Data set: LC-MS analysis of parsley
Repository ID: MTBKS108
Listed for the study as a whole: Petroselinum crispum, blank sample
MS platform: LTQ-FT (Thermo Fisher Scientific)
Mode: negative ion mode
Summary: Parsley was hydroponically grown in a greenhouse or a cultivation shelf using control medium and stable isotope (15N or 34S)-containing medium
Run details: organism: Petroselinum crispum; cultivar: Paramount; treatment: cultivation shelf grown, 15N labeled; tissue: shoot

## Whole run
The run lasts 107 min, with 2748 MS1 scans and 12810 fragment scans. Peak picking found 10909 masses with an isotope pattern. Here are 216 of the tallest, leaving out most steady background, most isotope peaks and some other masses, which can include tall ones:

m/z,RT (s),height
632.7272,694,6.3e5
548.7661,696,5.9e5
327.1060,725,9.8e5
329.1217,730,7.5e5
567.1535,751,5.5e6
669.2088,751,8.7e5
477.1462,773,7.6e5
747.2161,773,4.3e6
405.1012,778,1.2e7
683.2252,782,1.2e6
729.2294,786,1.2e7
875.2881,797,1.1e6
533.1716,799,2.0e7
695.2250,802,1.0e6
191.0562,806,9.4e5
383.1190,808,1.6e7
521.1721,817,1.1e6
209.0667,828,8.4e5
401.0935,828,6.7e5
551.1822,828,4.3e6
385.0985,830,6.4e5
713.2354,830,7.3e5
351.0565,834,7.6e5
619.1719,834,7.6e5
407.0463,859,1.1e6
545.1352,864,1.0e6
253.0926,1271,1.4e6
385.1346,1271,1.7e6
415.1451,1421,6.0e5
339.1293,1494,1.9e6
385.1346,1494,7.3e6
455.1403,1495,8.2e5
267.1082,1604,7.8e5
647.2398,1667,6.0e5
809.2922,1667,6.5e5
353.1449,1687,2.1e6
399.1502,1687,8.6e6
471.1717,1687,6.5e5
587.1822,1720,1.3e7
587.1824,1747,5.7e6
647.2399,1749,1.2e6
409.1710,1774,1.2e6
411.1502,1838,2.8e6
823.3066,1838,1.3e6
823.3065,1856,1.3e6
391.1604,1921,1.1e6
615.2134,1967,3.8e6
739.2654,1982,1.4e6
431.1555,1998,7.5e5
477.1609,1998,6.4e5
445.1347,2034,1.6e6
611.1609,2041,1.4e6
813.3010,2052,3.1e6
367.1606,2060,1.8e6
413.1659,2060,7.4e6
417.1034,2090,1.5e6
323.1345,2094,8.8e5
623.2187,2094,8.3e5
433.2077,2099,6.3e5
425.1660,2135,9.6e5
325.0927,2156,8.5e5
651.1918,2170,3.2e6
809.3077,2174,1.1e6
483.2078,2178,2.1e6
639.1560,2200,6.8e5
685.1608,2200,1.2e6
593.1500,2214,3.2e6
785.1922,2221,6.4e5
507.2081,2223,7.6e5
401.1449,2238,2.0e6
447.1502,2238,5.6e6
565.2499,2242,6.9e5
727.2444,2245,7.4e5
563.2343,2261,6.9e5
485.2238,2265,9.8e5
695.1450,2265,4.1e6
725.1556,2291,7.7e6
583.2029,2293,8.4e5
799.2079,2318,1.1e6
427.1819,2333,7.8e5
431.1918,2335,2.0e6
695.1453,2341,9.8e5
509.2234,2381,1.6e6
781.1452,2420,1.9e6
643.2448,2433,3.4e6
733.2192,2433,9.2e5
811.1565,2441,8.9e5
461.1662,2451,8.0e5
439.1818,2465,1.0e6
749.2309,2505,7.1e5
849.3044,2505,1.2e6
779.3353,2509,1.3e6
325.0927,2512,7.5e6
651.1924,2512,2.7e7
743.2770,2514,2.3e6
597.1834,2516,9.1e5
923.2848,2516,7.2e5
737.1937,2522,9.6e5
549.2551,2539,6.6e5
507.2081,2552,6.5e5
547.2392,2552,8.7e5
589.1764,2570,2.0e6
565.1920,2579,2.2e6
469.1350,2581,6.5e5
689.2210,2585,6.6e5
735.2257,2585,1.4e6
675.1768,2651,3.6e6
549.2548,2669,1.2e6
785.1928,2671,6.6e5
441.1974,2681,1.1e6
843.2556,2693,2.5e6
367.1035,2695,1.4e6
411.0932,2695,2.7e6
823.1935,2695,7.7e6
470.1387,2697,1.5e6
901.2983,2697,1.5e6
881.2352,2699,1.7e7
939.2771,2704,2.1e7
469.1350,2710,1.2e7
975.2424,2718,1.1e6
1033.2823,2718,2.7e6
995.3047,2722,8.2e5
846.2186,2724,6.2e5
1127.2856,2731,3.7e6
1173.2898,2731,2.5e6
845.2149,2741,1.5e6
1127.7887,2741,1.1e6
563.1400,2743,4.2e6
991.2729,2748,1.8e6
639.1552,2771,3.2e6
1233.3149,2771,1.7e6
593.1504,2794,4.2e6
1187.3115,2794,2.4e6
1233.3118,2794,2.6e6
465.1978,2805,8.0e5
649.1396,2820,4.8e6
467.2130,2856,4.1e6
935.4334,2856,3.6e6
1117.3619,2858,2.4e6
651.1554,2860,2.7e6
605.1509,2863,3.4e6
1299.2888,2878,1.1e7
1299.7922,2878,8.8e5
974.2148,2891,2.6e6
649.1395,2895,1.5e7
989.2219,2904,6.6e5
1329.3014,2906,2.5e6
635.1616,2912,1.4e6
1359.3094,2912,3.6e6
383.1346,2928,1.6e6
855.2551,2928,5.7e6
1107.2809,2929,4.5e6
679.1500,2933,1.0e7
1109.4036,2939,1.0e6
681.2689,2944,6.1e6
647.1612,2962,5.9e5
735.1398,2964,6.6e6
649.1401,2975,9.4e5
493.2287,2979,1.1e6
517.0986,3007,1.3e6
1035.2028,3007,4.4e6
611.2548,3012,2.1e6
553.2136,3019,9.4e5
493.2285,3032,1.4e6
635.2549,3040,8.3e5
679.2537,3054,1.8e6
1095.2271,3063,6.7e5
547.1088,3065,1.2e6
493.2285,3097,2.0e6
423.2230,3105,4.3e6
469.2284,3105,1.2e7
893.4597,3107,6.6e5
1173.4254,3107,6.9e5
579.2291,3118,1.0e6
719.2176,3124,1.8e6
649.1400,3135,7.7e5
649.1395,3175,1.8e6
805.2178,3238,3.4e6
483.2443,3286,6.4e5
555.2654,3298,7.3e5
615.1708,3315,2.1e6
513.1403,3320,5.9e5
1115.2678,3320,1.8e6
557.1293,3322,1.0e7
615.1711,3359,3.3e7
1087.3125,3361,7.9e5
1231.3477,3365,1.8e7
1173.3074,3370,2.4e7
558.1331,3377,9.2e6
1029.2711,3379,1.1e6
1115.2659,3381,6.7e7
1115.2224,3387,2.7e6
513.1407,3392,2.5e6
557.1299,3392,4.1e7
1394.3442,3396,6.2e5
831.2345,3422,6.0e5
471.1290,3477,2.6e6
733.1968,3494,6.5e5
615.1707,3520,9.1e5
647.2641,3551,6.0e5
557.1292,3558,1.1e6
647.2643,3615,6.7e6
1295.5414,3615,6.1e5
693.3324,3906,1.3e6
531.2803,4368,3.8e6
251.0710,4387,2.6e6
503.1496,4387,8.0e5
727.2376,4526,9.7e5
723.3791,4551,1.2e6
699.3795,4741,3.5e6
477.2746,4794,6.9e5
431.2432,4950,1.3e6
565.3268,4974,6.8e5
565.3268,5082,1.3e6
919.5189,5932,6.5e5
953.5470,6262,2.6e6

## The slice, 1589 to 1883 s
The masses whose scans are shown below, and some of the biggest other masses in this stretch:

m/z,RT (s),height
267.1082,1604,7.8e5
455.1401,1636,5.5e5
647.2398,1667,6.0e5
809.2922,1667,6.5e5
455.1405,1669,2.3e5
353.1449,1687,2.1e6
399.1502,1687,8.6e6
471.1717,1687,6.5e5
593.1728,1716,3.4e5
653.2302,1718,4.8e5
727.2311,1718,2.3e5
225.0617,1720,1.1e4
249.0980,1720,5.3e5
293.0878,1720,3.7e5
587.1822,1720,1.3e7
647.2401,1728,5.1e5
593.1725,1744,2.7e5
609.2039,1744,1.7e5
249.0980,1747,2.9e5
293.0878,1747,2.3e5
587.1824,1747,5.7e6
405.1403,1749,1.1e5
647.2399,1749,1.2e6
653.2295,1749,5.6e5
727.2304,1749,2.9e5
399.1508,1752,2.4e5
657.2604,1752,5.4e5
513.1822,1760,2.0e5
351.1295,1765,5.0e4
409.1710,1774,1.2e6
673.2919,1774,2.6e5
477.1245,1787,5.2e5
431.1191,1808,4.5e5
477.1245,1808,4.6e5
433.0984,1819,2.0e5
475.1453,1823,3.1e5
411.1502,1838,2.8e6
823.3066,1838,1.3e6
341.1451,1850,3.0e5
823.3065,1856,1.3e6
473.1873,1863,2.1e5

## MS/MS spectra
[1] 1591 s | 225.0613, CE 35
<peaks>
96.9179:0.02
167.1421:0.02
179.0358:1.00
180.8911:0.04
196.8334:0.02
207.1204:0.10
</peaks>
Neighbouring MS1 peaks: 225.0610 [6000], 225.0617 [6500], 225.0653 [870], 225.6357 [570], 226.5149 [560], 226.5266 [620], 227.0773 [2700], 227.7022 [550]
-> Ion formula probably C7H13O8-. This scan alone may not settle the call. Much of the strong signal is not assigned to this ion. The spectrum may be mixed.

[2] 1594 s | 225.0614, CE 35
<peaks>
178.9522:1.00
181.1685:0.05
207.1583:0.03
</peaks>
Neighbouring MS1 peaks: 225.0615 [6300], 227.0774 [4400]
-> Ion formula probably C7H13O8-. This scan alone may not settle the call. Much of the strong signal is not assigned to this ion.

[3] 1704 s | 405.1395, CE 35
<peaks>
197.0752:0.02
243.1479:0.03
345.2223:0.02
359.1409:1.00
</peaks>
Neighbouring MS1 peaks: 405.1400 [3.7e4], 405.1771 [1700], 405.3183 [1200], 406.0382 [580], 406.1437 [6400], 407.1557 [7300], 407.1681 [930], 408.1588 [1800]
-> Ion formula probably C17H25O11-. Much of the strong signal is not assigned to this ion.

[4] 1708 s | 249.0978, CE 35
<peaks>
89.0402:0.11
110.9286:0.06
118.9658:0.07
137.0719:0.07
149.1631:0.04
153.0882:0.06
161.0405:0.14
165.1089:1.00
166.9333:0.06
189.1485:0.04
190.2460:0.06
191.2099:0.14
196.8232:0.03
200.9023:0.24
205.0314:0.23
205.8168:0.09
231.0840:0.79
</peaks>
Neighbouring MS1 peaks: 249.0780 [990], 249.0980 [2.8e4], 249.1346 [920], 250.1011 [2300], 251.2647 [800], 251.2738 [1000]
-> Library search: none. No formula scored well.

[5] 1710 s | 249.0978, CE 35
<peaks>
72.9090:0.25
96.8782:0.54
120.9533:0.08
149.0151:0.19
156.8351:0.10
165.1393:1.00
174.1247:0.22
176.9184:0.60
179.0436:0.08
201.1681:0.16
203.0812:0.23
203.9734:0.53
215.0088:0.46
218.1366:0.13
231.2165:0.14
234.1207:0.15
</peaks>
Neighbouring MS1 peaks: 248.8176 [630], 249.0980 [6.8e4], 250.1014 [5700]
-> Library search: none. No formula scored well.

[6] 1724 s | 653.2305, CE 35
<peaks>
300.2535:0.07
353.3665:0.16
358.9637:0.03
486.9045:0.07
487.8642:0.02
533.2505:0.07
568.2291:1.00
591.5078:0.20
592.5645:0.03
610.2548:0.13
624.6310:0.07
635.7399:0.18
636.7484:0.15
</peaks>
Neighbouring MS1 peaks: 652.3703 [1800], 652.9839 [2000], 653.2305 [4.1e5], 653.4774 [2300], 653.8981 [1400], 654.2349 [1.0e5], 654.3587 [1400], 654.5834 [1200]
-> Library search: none. Ranked ion formulas (unconfirmed): C22H46N4O12PS2- 0.17; C28H37N4O14- 0.09.

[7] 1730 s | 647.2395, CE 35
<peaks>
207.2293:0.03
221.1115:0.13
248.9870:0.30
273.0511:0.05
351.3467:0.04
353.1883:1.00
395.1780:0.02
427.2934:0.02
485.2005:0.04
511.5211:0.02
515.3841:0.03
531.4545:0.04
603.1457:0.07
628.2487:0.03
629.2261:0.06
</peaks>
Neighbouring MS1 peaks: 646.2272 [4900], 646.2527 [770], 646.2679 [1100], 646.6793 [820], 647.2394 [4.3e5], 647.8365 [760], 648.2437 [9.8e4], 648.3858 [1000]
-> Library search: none. Ranked ion formulas (unconfirmed): C30H39N4O10S- 0.12.

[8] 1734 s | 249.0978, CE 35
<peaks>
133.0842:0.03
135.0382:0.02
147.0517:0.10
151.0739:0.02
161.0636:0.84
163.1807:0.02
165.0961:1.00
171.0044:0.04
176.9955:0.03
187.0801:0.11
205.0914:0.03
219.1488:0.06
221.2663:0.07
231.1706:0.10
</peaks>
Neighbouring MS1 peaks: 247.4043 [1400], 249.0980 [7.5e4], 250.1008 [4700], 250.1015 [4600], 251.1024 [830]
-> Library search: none. Ranked ion formulas (unconfirmed): C11H21O2S2- 0.19.

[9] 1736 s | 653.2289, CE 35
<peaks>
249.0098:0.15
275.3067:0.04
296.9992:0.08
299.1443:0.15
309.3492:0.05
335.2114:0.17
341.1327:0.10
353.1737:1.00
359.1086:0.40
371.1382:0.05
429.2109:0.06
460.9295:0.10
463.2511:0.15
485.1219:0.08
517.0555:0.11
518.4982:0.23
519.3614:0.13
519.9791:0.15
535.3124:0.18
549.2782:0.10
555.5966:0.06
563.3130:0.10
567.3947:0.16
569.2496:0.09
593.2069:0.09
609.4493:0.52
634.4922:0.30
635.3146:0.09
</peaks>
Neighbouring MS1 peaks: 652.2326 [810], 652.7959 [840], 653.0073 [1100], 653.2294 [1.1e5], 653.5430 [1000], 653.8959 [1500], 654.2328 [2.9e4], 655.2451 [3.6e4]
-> Ion formula probably C27H41O18-. Much of the strong signal is not assigned to this ion.

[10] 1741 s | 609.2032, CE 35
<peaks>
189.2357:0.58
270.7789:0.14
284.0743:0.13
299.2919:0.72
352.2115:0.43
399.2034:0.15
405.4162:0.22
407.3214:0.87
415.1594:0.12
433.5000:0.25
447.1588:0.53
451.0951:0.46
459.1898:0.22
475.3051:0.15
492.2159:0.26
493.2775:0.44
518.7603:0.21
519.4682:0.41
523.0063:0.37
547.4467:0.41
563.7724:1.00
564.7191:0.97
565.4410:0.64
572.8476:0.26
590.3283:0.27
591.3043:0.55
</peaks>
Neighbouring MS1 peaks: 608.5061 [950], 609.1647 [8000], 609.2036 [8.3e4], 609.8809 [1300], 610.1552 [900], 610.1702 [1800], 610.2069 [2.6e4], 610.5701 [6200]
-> Ion formula probably C25H37O17-. Much of the strong signal is not assigned to this ion.

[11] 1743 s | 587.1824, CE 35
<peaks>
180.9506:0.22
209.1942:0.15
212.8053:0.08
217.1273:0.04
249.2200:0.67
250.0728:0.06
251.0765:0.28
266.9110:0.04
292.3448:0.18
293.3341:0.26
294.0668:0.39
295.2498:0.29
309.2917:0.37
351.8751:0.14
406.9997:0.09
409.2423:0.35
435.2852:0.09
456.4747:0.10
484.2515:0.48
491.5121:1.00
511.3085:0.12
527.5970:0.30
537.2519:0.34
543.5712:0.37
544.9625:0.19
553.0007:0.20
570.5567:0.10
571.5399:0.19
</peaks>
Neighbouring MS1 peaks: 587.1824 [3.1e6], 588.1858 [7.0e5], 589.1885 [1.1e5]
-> Ion formula probably C22H35O18-. Much of the strong signal is not assigned to this ion.

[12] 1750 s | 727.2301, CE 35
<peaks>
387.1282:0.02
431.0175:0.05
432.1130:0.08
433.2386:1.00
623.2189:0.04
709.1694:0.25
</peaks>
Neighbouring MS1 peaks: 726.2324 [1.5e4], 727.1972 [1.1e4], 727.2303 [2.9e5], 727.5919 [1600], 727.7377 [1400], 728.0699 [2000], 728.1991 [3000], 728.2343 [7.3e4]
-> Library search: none. Ranked ion formulas (unconfirmed): C23H44N4O20P- 0.39.

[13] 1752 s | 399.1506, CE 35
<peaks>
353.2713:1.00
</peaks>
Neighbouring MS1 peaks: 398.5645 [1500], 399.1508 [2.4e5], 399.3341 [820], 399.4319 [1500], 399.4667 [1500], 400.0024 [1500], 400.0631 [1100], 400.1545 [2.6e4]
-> Ion formula probably C15H27O12-. Another ion of the same compound would help confirm this. Much of the strong signal is not assigned to this ion.

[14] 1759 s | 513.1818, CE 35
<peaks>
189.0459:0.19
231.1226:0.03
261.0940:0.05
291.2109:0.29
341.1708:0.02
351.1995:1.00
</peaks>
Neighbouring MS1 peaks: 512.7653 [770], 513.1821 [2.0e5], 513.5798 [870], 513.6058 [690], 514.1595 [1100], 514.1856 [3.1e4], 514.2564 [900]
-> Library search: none. Ranked ion formulas (unconfirmed): C28H28F3N2O2S- 0.54. Top candidate: [M-H]- of C28H29F3N2O2S. Assuming C28H28F3N2O2S-: assigned product ions: 291.2109 C22H27-, 261.0940 C13H16F3S-.

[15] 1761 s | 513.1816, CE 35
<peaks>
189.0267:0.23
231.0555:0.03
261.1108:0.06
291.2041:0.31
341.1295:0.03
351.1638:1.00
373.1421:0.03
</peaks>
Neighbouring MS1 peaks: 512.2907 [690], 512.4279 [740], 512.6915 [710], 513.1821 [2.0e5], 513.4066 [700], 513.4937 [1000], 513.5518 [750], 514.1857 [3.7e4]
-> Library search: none. Ranked ion formulas (unconfirmed): C28H28F3N2O2S- 0.46.

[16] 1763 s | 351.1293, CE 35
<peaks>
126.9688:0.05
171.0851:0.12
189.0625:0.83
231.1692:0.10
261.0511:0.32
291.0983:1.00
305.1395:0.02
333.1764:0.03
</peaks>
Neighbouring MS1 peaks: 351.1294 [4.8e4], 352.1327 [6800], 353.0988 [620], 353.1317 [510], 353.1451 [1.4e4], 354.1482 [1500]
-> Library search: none. Ranked ion formulas (unconfirmed): C15H19N4O6- 0.12.

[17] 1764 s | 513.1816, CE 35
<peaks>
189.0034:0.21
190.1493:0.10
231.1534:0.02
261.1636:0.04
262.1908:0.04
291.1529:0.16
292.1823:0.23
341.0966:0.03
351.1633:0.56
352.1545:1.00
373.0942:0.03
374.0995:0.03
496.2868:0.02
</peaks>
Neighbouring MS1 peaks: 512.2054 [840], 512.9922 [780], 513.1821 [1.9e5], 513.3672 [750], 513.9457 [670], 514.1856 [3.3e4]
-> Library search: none. Ranked ion formulas (unconfirmed): C25H29N4O6S- 0.08.

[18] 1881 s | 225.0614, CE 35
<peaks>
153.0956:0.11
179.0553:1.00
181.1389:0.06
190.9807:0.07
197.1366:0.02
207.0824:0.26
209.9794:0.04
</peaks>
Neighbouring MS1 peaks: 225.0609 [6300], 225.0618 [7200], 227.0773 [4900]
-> Composition C7H13O8-; not identified further.
Peak assignments:
- 179.0553 C6H11O6- loss of CH2O2

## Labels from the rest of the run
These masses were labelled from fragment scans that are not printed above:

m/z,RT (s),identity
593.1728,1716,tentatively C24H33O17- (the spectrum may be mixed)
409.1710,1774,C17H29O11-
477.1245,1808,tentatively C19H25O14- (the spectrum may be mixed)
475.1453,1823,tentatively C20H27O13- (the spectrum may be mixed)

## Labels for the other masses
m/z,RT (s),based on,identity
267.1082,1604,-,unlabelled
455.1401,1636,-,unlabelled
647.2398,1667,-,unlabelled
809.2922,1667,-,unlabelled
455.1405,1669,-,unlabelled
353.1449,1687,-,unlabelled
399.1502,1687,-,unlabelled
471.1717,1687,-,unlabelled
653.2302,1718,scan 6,unlabelled
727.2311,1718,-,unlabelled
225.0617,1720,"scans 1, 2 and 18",tentatively C7H13O8- (the spectrum may be mixed)
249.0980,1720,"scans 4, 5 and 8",unlabelled
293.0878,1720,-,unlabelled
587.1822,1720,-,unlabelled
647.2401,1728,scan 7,unlabelled
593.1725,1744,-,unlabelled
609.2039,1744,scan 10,tentatively C25H37O17- (the spectrum may be mixed)
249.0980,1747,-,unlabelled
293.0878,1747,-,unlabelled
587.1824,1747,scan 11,tentatively C22H35O18- (the spectrum may be mixed)
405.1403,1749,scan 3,tentatively C17H25O11- (the spectrum may be mixed)
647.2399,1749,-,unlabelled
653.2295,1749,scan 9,tentatively C27H41O18- (the spectrum may be mixed)
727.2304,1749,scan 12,unlabelled
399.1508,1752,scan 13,tentatively C15H27O12- (the spectrum may be mixed)
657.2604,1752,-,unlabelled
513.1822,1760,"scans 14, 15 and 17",unlabelled
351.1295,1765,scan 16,unlabelled
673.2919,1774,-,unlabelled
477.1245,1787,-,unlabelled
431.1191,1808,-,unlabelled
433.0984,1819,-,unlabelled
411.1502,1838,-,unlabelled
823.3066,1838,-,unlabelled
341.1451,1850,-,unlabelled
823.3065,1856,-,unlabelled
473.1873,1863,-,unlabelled